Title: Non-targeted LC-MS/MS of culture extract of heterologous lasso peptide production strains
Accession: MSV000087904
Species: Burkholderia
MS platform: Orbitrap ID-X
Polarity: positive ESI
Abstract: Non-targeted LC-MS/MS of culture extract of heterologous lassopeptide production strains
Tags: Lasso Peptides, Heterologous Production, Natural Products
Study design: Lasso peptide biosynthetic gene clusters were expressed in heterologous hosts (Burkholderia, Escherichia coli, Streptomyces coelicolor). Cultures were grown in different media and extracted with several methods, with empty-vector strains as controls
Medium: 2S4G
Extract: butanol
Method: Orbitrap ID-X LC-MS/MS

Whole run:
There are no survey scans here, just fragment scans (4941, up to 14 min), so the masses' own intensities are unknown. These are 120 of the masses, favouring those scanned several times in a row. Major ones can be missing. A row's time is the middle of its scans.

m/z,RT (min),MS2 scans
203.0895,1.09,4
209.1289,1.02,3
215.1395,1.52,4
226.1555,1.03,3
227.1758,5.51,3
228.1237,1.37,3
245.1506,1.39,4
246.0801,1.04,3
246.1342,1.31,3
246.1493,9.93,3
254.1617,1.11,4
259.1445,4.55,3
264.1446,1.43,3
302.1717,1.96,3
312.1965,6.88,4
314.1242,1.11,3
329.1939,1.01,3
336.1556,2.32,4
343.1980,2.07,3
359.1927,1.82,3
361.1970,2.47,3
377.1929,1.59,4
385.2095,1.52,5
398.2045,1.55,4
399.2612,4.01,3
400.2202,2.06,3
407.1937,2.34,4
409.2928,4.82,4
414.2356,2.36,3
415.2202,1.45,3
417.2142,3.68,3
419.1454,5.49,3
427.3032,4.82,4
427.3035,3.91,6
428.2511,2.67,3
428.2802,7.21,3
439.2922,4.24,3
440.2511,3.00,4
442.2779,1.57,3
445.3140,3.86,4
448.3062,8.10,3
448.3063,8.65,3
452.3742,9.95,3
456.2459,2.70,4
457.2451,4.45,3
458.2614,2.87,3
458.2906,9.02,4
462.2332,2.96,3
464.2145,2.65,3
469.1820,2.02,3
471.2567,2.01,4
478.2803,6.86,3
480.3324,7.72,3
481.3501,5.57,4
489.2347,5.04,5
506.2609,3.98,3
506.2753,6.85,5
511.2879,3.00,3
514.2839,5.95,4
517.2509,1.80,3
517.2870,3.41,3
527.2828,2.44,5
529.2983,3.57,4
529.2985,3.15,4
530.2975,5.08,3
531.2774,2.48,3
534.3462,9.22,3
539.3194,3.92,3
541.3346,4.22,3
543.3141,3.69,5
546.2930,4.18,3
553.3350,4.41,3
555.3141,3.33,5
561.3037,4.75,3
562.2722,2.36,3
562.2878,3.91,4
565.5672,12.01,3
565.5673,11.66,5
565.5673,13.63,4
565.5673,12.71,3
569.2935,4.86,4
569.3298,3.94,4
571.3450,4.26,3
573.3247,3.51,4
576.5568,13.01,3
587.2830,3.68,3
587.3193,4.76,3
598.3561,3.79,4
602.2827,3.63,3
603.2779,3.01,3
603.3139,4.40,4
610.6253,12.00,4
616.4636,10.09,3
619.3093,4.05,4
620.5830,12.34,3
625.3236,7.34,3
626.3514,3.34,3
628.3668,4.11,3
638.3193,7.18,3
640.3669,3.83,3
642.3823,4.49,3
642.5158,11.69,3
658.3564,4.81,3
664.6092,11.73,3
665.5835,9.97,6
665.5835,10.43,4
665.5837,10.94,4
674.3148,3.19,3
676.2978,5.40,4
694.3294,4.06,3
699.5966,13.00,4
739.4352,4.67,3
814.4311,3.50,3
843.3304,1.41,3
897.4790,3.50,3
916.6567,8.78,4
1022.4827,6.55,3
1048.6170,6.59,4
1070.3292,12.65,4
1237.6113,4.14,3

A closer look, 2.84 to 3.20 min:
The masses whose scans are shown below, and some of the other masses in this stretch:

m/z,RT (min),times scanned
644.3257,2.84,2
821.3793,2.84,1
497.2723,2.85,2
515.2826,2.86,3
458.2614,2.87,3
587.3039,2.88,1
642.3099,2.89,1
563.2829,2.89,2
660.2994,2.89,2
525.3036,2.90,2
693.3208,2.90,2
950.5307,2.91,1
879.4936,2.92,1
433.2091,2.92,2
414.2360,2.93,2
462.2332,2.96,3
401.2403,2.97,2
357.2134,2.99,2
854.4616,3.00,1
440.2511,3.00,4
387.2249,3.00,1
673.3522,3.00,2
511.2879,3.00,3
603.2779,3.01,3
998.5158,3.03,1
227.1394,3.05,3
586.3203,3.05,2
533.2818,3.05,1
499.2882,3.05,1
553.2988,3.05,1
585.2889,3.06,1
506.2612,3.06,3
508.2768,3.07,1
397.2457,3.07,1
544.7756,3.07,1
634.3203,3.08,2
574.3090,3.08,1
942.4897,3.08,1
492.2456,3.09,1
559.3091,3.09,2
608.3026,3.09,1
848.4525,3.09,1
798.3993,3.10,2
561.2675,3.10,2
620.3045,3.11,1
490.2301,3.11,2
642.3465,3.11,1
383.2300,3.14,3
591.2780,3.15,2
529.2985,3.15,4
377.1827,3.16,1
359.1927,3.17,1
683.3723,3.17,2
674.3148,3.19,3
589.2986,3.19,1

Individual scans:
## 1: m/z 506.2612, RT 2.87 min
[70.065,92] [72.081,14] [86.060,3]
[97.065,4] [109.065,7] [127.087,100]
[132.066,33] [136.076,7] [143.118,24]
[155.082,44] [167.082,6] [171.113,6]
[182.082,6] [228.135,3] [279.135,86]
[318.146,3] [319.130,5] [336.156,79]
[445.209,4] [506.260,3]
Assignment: Ion C24H36N5O7+, likely [M+H]+ of C24H35N5O7; structure open. (p = 1.00). Class: Polypeptides.
Annotated peaks: m/z 70.065 C4H8N+; m/z 72.081 C4H10N+; m/z 109.065 C7H9O+; m/z 127.087 C6H11N2O+; m/z 132.066 C5H10NO3+; m/z 136.076 C8H10NO+; m/z 143.118 C7H15N2O+; m/z 155.082 C7H11N2O2+; m/z 167.082 C8H11N2O2+; m/z 171.113 C8H15N2O2+; m/z 182.082 C9H12NO3+; m/z 279.135 C14H19N2O4+; m/z 319.130 C16H19N2O5+; m/z 336.156 C16H22N3O5+; m/z 506.260 C24H36N5O7+ precursor

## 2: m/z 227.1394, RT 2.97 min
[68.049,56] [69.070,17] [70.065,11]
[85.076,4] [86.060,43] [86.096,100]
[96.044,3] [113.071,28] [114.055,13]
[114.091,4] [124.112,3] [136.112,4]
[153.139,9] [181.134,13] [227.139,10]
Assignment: The ion is C11H19N2O3+. (p = 1.00). Class: Carboxylic acids and derivatives.
Annotated peaks: m/z 68.049 C4H6N+; m/z 69.070 C5H9+; m/z 70.065 C4H8N+; m/z 86.060 C4H8NO+; m/z 86.096 C5H12N+; m/z 113.071 C5H9N2O+; m/z 114.055 C5H8NO2+; m/z 114.091 C6H12NO+; m/z 136.112 C9H14N+; m/z 153.139 C9H17N2+; m/z 181.134 C10H17N2O+; m/z 227.139 C11H19N2O3+ precursor

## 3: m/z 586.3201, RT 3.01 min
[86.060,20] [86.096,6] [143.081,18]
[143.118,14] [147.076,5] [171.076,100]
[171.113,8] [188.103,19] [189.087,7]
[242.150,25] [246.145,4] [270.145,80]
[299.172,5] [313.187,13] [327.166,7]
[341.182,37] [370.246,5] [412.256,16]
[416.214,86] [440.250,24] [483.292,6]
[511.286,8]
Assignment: Ion C25H44N7O9+, likely [M+H]+ of C25H43N7O9; structure open. (p = 0.97).
Annotated peaks: m/z 86.060 C4H8NO+; m/z 86.096 C5H12N+; m/z 143.081 C6H11N2O2+; m/z 143.118 C7H15N2O+; m/z 147.076 C5H11N2O3+; m/z 171.076 C7H11N2O3+; m/z 171.113 C8H15N2O2+; m/z 188.103 C7H14N3O3+; m/z 189.087 C7H13N2O4+; m/z 242.150 C11H20N3O3+; m/z 246.145 C10H20N3O4+; m/z 270.145 C12H20N3O4+; m/z 299.172 C13H23N4O4+; m/z 313.187 C14H25N4O4+; m/z 370.246 C17H32N5O4+; m/z 416.214 C17H30N5O7+; m/z 440.250 C20H34N5O6+; m/z 483.292 C22H39N6O6+; m/z 511.286 C23H39N6O7+

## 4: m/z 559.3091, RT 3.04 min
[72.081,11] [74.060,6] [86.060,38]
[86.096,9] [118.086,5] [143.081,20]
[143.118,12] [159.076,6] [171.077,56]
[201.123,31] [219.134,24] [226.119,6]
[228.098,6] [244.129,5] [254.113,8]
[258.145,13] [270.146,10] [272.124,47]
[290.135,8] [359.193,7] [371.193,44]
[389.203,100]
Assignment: Ion C24H43N6O9+, likely [M+H]+ of C24H42N6O9; structure open. (p = 0.99). Class: Carboxylic acids and derivatives.
Annotated peaks: m/z 72.081 C4H10N+; m/z 74.060 C3H8NO+; m/z 86.060 C4H8NO+; m/z 86.096 C5H12N+; m/z 118.086 C5H12NO2+; m/z 143.081 C6H11N2O2+; m/z 143.118 C7H15N2O+; m/z 159.076 C6H11N2O3+; m/z 171.077 C7H11N2O3+; m/z 201.123 C9H17N2O3+; m/z 219.134 C9H19N2O4+; m/z 226.119 C10H16N3O3+; m/z 228.098 C9H14N3O4+; m/z 244.129 C10H18N3O4+; m/z 254.113 C11H16N3O4+; m/z 258.145 C11H20N3O4+; m/z 270.146 C12H20N3O4+; m/z 272.124 C11H18N3O5+; m/z 290.135 C11H20N3O6+; m/z 359.193 C15H27N4O6+; m/z 371.193 C16H27N4O6+; m/z 389.203 C16H29N4O7+

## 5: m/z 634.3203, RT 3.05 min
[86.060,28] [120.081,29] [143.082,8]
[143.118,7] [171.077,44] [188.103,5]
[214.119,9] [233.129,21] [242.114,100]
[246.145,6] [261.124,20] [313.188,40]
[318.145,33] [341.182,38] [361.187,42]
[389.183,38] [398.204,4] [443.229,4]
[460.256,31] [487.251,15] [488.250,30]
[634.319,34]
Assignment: Ion C29H44N7O9+, likely [M+H]+ of C29H43N7O9; structure open. (p = 0.98).
Annotated peaks: m/z 86.060 C4H8NO+; m/z 120.081 C8H10N+; m/z 143.082 C6H11N2O2+; m/z 143.118 C7H15N2O+; m/z 171.077 C7H11N2O3+; m/z 188.103 C7H14N3O3+; m/z 214.119 C9H16N3O3+; m/z 233.129 C13H17N2O2+; m/z 242.114 C10H16N3O4+; m/z 246.145 C10H20N3O4+; m/z 261.124 C14H17N2O3+; m/z 313.188 C14H25N4O4+; m/z 341.182 C15H25N4O5+; m/z 389.183 C19H25N4O5+; m/z 398.204 C17H28N5O6+; m/z 487.251 C20H35N6O8+; m/z 488.250 C24H34N5O6+; m/z 634.319 C29H44N7O9+ precursor
Ranked candidates for C29H43N7O9 [M+H]+: CC(NC(=O)CNC(=O)C(NC(=O)C(C)NC(=O)CNC(=O)C1CC(O)CN1C(=O)C(N)Cc1ccccc1)C(C)C)C(=O)O (in silico), p=0.13; none of these, p=0.87

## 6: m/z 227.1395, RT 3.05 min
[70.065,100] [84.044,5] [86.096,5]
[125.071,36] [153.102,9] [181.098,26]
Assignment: Ion C11H19N2O3+, likely [M+H]+ of C11H18N2O3; structure open. (p = 0.88).
Annotated peaks: m/z 70.065 C4H8N+; m/z 84.044 C4H6NO+; m/z 86.096 C5H12N+; m/z 125.071 C6H9N2O+; m/z 153.102 C8H13N2O+; m/z 181.098 C9H13N2O2+

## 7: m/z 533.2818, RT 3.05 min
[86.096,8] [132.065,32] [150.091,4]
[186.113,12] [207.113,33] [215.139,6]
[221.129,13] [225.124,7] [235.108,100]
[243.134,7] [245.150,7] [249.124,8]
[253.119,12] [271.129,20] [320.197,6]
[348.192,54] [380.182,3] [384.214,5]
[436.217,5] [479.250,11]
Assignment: Neutral losses: 3 H2O to 479.250. Low-mass fragments fit 132.065 C5H10NO3+, 86.096 C5H12N+.

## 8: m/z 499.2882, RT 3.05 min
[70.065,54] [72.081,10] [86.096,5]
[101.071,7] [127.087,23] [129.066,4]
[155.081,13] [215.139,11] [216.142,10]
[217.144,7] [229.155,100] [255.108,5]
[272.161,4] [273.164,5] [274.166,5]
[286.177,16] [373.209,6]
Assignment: Ion C22H39N6O7+, likely [M+H]+ of C22H38N6O7; structure open. (p = 0.76).
Annotated peaks: m/z 70.065 C4H8N+; m/z 72.081 C4H10N+; m/z 86.096 C5H12N+; m/z 101.071 C4H9N2O+; m/z 127.087 C6H11N2O+; m/z 155.081 C7H11N2O2+; m/z 215.139 C10H19N2O3+; m/z 229.155 C11H21N2O3+; m/z 255.108 C10H15N4O4+; m/z 286.177 C13H24N3O4+; m/z 373.209 C16H29N4O6+

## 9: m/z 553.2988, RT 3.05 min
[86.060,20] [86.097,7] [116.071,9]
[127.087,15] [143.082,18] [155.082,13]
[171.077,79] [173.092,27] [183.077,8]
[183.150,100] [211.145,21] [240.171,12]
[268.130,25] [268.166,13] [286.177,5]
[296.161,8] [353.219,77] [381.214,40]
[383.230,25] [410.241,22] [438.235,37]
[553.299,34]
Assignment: Ion C25H41N6O8+, likely [M+H]+ of C25H40N6O8; structure open. (p = 0.92).
Annotated peaks: m/z 86.060 C4H8NO+; m/z 86.097 C5H12N+; m/z 116.071 C5H10NO2+; m/z 127.087 C6H11N2O+; m/z 143.082 C6H11N2O2+; m/z 155.082 C7H11N2O2+; m/z 171.077 C7H11N2O3+; m/z 173.092 C7H13N2O3+; m/z 183.077 C8H11N2O3+; m/z 183.150 C10H19N2O+; m/z 211.145 C11H19N2O2+; m/z 240.171 C12H22N3O2+; m/z 268.130 C12H18N3O4+; m/z 268.166 C13H22N3O3+; m/z 296.161 C14H22N3O4+; m/z 353.219 C17H29N4O4+; m/z 381.214 C18H29N4O5+; m/z 383.230 C18H31N4O5+; m/z 410.241 C19H32N5O5+; m/z 438.235 C20H32N5O6+; m/z 553.299 C25H41N6O8+ precursor

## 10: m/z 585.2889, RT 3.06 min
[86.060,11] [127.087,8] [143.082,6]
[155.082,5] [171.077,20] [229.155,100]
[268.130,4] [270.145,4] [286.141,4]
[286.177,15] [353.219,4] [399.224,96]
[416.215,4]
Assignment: Ion C25H41N6O10+, likely [M+H]+ of C25H40N6O10; structure open. (p = 0.76).
Annotated peaks: m/z 86.060 C4H8NO+; m/z 127.087 C6H11N2O+; m/z 143.082 C6H11N2O2+; m/z 155.082 C7H11N2O2+; m/z 171.077 C7H11N2O3+; m/z 229.155 C11H21N2O3+; m/z 268.130 C12H18N3O4+; m/z 270.145 C12H20N3O4+; m/z 286.177 C13H24N3O4+; m/z 353.219 C17H29N4O4+; m/z 399.224 C18H31N4O6+; m/z 416.215 C17H30N5O7+

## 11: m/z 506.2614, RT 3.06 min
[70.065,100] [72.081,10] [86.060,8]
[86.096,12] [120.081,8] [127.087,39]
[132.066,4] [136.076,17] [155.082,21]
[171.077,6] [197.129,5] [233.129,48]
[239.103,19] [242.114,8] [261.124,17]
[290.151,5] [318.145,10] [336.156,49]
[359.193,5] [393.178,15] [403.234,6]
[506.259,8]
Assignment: Ion C24H36N5O7+, likely [M+H]+ of C24H35N5O7; structure open. (p = 0.98).
Annotated peaks: m/z 70.065 C4H8N+; m/z 72.081 C4H10N+; m/z 86.060 C4H8NO+; m/z 86.096 C5H12N+; m/z 120.081 C8H10N+; m/z 127.087 C6H11N2O+; m/z 136.076 C8H10NO+; m/z 155.082 C7H11N2O2+; m/z 171.077 C7H11N2O3+; m/z 197.129 C10H17N2O2+; m/z 233.129 C13H17N2O2+; m/z 239.103 C11H15N2O4+; m/z 242.114 C10H16N3O4+; m/z 261.124 C14H17N2O3+; m/z 290.151 C15H20N3O3+; m/z 318.145 C16H20N3O4+; m/z 336.156 C16H22N3O5+; m/z 359.193 C15H27N4O6+; m/z 393.178 C18H25N4O6+; m/z 403.234 C21H31N4O4+; m/z 506.259 C24H36N5O7+ precursor

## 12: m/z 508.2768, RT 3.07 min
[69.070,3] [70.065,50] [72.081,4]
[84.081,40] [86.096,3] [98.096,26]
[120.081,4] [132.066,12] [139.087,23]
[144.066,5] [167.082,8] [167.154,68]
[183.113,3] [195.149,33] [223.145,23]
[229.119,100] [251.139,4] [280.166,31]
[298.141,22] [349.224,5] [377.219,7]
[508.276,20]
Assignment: Ion C24H38N5O7+, likely [M+H]+ of C24H37N5O7; structure open. (p = 0.95). Class: Carboxylic acids and derivatives.
Annotated peaks: m/z 70.065 C4H8N+; m/z 84.081 C5H10N+; m/z 98.096 C6H12N+; m/z 132.066 C5H10NO3+; m/z 139.087 C7H11N2O+; m/z 144.066 C6H10NO3+; m/z 167.082 C8H11N2O2+; m/z 167.154 C10H19N2+; m/z 195.149 C11H19N2O+; m/z 223.145 C12H19N2O2+; m/z 229.119 C10H17N2O4+; m/z 280.166 C14H22N3O3+; m/z 298.141 C13H20N3O5+; m/z 349.224 C18H29N4O3+; m/z 377.219 C19H29N4O4+; m/z 508.276 C24H38N5O7+ precursor

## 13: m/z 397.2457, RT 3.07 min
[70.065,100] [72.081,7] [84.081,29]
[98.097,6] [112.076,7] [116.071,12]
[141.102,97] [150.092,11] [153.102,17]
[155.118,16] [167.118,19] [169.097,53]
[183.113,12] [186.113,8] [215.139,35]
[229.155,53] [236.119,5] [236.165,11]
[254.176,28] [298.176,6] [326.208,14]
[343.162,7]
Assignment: Low-mass fragments fit 169.097 C8H13N2O2+, 167.118 C9H15N2O+, 155.118 C8H15N2O+, 153.102 C8H13N2O+, 150.092 C9H12NO+, 141.102 C7H13N2O+, 116.071 C5H10NO2+, 112.076 C6H10NO+, 98.097 C6H12N+, 84.081 C5H10N+, 72.081 C4H10N+, 70.065 C4H8N+. Often a marker: 84.081 (lysine or pipecolate immonium), 70.065 (proline immonium); isomers are possible. Tentative formulas, best first: C19H33N4O5+ 0.14.

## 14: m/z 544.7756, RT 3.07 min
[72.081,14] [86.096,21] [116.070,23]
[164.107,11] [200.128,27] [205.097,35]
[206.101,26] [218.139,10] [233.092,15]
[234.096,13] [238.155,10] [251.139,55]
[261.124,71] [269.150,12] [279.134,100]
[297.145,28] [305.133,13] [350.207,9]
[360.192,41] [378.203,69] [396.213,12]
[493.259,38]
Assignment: Low-mass fragments fit 164.107 C10H14NO+, 116.070 C5H10NO2+, 86.096 C5H12N+, 72.081 C4H10N+. Often a marker: 86.096 (leucine or isoleucine immonium); isomers are possible.

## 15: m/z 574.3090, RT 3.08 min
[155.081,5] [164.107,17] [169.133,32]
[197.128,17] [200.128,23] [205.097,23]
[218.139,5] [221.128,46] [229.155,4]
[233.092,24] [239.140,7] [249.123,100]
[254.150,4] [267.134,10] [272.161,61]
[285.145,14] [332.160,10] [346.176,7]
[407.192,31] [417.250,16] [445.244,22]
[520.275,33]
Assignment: Tentative formulas, best first: C25H44N5O10+ 0.67. Top candidate: [M+H]+ of C25H43N5O10. Assuming C25H44N5O10+: fragments: 520.275 C25H38N5O7+, 407.192 C18H31O10+, 285.145 C13H21N2O5+, 272.161 C12H22N3O4+, 267.134 C13H19N2O4+, 254.150 C12H20N3O3+, 249.123 C13H17N2O3+, 239.140 C12H19N2O3+, 233.092 C12H13N2O3+, 229.155 C11H21N2O3+, 221.128 C12H17N2O2+, 218.139 C10H20NO4+, 205.097 C11H13N2O2+, 200.128 C10H18NO3+, 197.128 C10H17N2O2+, 169.133 C9H17N2O+, 164.107 C10H14NO+, 155.081 C7H11N2O2+.

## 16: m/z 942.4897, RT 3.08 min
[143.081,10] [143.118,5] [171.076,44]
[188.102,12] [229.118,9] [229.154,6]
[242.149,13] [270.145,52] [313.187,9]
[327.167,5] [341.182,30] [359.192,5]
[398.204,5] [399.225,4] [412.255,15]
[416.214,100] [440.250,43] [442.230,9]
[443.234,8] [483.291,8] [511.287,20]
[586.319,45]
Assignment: Low-mass fragments fit 171.076 C7H11N2O3+, 143.118 C7H15N2O+, 143.081 C6H11N2O2+.

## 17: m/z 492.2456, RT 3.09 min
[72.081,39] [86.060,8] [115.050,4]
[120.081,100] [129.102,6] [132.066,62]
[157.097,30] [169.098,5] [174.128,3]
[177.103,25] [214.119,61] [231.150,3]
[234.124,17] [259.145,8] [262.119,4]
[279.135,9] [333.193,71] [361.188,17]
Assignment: Ion C23H34N5O7+, likely [M+H]+ of C23H33N5O7; structure open. (p = 1.00).
Annotated peaks: m/z 72.081 C4H10N+; m/z 86.060 C4H8NO+; m/z 115.050 C4H7N2O2+; m/z 120.081 C8H10N+; m/z 129.102 C6H13N2O+; m/z 132.066 C5H10NO3+; m/z 157.097 C7H13N2O2+; m/z 169.098 C8H13N2O2+; m/z 177.103 C10H13N2O+; m/z 214.119 C9H16N3O3+; m/z 234.124 C12H16N3O2+; m/z 259.145 C15H19N2O2+; m/z 262.119 C13H16N3O3+; m/z 279.135 C14H19N2O4+; m/z 333.193 C17H25N4O3+; m/z 361.188 C18H25N4O4+
Ranked candidates for C23H33N5O7 [M+H]+: CC(C)C(N)C(=O)NCC(=O)NCC(=O)NC(Cc1ccccc1)C(=O)N1CC(O)CC1C(=O)O (in silico), p=0.16; none of these, p=0.84

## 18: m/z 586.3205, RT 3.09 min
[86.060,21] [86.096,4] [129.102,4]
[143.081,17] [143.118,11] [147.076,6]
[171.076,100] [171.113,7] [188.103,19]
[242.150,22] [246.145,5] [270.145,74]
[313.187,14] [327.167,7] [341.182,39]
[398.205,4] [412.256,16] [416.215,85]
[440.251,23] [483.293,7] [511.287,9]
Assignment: Ion C25H44N7O9+, likely [M+H]+ of C25H43N7O9; structure open. (p = 0.97).
Annotated peaks: m/z 86.060 C4H8NO+; m/z 86.096 C5H12N+; m/z 143.081 C6H11N2O2+; m/z 143.118 C7H15N2O+; m/z 147.076 C5H11N2O3+; m/z 171.076 C7H11N2O3+; m/z 171.113 C8H15N2O2+; m/z 188.103 C7H14N3O3+; m/z 242.150 C11H20N3O3+; m/z 246.145 C10H20N3O4+; m/z 270.145 C12H20N3O4+; m/z 313.187 C14H25N4O4+; m/z 327.167 C14H23N4O5+; m/z 398.205 C17H28N5O6+; m/z 412.256 C19H34N5O5+; m/z 416.215 C17H30N5O7+; m/z 440.251 C20H34N5O6+; m/z 483.293 C22H39N6O6+; m/z 511.287 C23H39N6O7+

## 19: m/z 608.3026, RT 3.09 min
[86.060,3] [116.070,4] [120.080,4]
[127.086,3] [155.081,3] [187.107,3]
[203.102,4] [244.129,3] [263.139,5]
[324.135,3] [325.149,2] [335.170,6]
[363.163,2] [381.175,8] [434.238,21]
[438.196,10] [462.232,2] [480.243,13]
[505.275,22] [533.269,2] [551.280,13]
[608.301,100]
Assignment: Elutes with scan 3, and the two masses fit one molecule, C25H43N7O9, as [M+H]+ there and [M+Na]+ here. So this ion is probably C25H43N7NaO9+.
Annotated peaks: m/z 86.060 C4H8NO+; m/z 116.070 C5H10NO2+; m/z 120.080 C8H10N+; m/z 127.086 C6H11N2O+; m/z 155.081 C7H11N2O2+; m/z 187.107 C8H15N2O3+; m/z 244.129 C10H18N3O4+; m/z 263.139 C14H19N2O3+; m/z 381.175 C15H26N4NaO6+; m/z 505.275 C22H38N6NaO6+; m/z 533.269 C23H38N6NaO7+; m/z 551.280 C23H40N6NaO8+; m/z 608.301 C25H43N7NaO9+ precursor

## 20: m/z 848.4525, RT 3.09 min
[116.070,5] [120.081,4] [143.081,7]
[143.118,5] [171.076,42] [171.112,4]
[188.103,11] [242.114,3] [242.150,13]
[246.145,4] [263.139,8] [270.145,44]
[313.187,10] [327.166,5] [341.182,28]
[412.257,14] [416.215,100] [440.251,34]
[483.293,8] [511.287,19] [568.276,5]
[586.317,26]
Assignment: Low-mass fragments fit 171.076 C7H11N2O3+, 143.081 C6H11N2O2+, 116.070 C5H10NO2+.

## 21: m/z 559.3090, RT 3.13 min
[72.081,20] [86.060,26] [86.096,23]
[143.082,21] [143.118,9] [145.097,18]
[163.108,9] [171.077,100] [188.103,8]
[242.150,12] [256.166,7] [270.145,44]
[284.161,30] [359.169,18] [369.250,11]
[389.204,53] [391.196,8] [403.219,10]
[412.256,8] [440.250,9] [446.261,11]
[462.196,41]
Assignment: Ion C24H43N6O9+, likely [M+H]+ of C24H42N6O9; structure open. (p = 0.97).
Annotated peaks: m/z 72.081 C4H10N+; m/z 86.060 C4H8NO+; m/z 86.096 C5H12N+; m/z 143.082 C6H11N2O2+; m/z 143.118 C7H15N2O+; m/z 145.097 C6H13N2O2+; m/z 163.108 C6H15N2O3+; m/z 171.077 C7H11N2O3+; m/z 188.103 C7H14N3O3+; m/z 242.150 C11H20N3O3+; m/z 256.166 C12H22N3O3+; m/z 270.145 C12H20N3O4+; m/z 284.161 C13H22N3O4+; m/z 369.250 C18H33N4O4+; m/z 389.204 C16H29N4O7+; m/z 391.196 C18H31O9+; m/z 403.219 C17H31N4O7+; m/z 440.250 C20H34N5O6+; m/z 446.261 C19H36N5O7+

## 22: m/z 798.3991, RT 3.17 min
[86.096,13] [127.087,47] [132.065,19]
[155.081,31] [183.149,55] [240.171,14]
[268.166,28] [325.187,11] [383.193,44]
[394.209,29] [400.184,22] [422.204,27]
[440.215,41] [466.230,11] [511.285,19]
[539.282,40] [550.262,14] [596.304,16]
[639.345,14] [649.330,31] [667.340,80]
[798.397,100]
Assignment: Best ion formula, uncertain: C34H56N9O13+. (p = 0.59).
Annotated peaks: m/z 86.096 C5H12N+; m/z 127.087 C6H11N2O+; m/z 132.065 C5H10NO3+; m/z 155.081 C7H11N2O2+; m/z 183.149 C10H19N2O+; m/z 240.171 C12H22N3O2+; m/z 268.166 C13H22N3O3+; m/z 325.187 C15H25N4O4+; m/z 667.340 C29H47N8O10+; m/z 798.397 C34H56N9O13+ precursor

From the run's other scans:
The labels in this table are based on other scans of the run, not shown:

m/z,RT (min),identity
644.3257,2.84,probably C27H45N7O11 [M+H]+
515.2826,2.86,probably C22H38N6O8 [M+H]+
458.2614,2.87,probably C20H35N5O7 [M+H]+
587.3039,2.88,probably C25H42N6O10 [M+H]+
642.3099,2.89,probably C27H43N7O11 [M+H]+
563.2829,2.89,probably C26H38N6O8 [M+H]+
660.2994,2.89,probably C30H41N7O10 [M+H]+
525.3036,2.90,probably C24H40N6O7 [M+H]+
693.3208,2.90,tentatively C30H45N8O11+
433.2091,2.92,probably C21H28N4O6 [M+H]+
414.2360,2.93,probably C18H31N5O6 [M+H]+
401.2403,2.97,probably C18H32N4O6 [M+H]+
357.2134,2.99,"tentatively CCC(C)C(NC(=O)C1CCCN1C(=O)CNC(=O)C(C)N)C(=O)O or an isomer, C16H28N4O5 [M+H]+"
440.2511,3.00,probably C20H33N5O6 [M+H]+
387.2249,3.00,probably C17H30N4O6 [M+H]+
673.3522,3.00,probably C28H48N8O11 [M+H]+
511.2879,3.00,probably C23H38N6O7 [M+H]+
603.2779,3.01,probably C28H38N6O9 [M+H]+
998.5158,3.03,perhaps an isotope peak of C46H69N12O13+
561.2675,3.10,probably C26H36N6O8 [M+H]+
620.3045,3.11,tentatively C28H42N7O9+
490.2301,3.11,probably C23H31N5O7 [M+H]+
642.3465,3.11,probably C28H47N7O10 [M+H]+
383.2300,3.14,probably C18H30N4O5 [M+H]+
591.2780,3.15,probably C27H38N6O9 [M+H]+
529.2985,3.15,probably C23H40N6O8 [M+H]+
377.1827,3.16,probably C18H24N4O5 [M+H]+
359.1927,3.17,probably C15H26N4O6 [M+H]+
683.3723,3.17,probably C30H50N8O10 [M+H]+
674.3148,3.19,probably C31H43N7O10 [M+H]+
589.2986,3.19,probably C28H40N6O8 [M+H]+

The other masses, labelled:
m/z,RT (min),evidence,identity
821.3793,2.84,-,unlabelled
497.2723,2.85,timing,probably [M+H-H2O]+ of the molecule that gives 515.2826 (C22H38N6O8)
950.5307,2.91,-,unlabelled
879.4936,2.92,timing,probably [2M+H]+ of the molecule that gives 440.2511 (C20H33N5O6)
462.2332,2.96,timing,probably [M+Na]+ of the molecule that gives 440.2511 (C20H33N5O6)
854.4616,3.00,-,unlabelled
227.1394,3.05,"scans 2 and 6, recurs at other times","probably C11H18N2O3 [M+H]+ (perhaps background, or a peak's tail)"
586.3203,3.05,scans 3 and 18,probably C25H43N7O9 [M+H]+
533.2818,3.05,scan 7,unlabelled
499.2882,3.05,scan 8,probably C22H38N6O7 [M+H]+
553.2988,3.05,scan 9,probably C25H40N6O8 [M+H]+
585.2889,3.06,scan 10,probably C25H40N6O10 [M+H]+
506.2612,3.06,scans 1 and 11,probably C24H35N5O7 [M+H]+
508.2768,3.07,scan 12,probably C24H37N5O7 [M+H]+
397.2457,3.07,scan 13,unlabelled
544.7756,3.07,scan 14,unlabelled
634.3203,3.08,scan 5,probably C29H43N7O9 [M+H]+
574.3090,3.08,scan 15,unlabelled
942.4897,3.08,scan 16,unlabelled
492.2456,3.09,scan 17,probably C23H33N5O7 [M+H]+
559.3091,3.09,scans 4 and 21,probably C24H42N6O9 [M+H]+
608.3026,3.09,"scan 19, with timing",probably [M+Na]+ of the molecule that gives 586.3203 (C25H43N7O9)
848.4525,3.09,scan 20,unlabelled
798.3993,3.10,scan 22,tentatively C34H56N9O13+

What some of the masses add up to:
- At 2.86 min, 2 masses probably come from one molecule, C22H38N6O8: 515.2826 [M+H]+ and 497.2723 [M+H-H2O]+.
- At 3.00 min, 3 masses probably come from one molecule, C20H33N5O6: 440.2511 [M+H]+, 462.2332 [M+Na]+ and 879.4936 [2M+H]+.
- At 3.05 min, 2 masses probably come from one molecule, C25H43N7O9: 586.3203 [M+H]+ and 608.3026 [M+Na]+.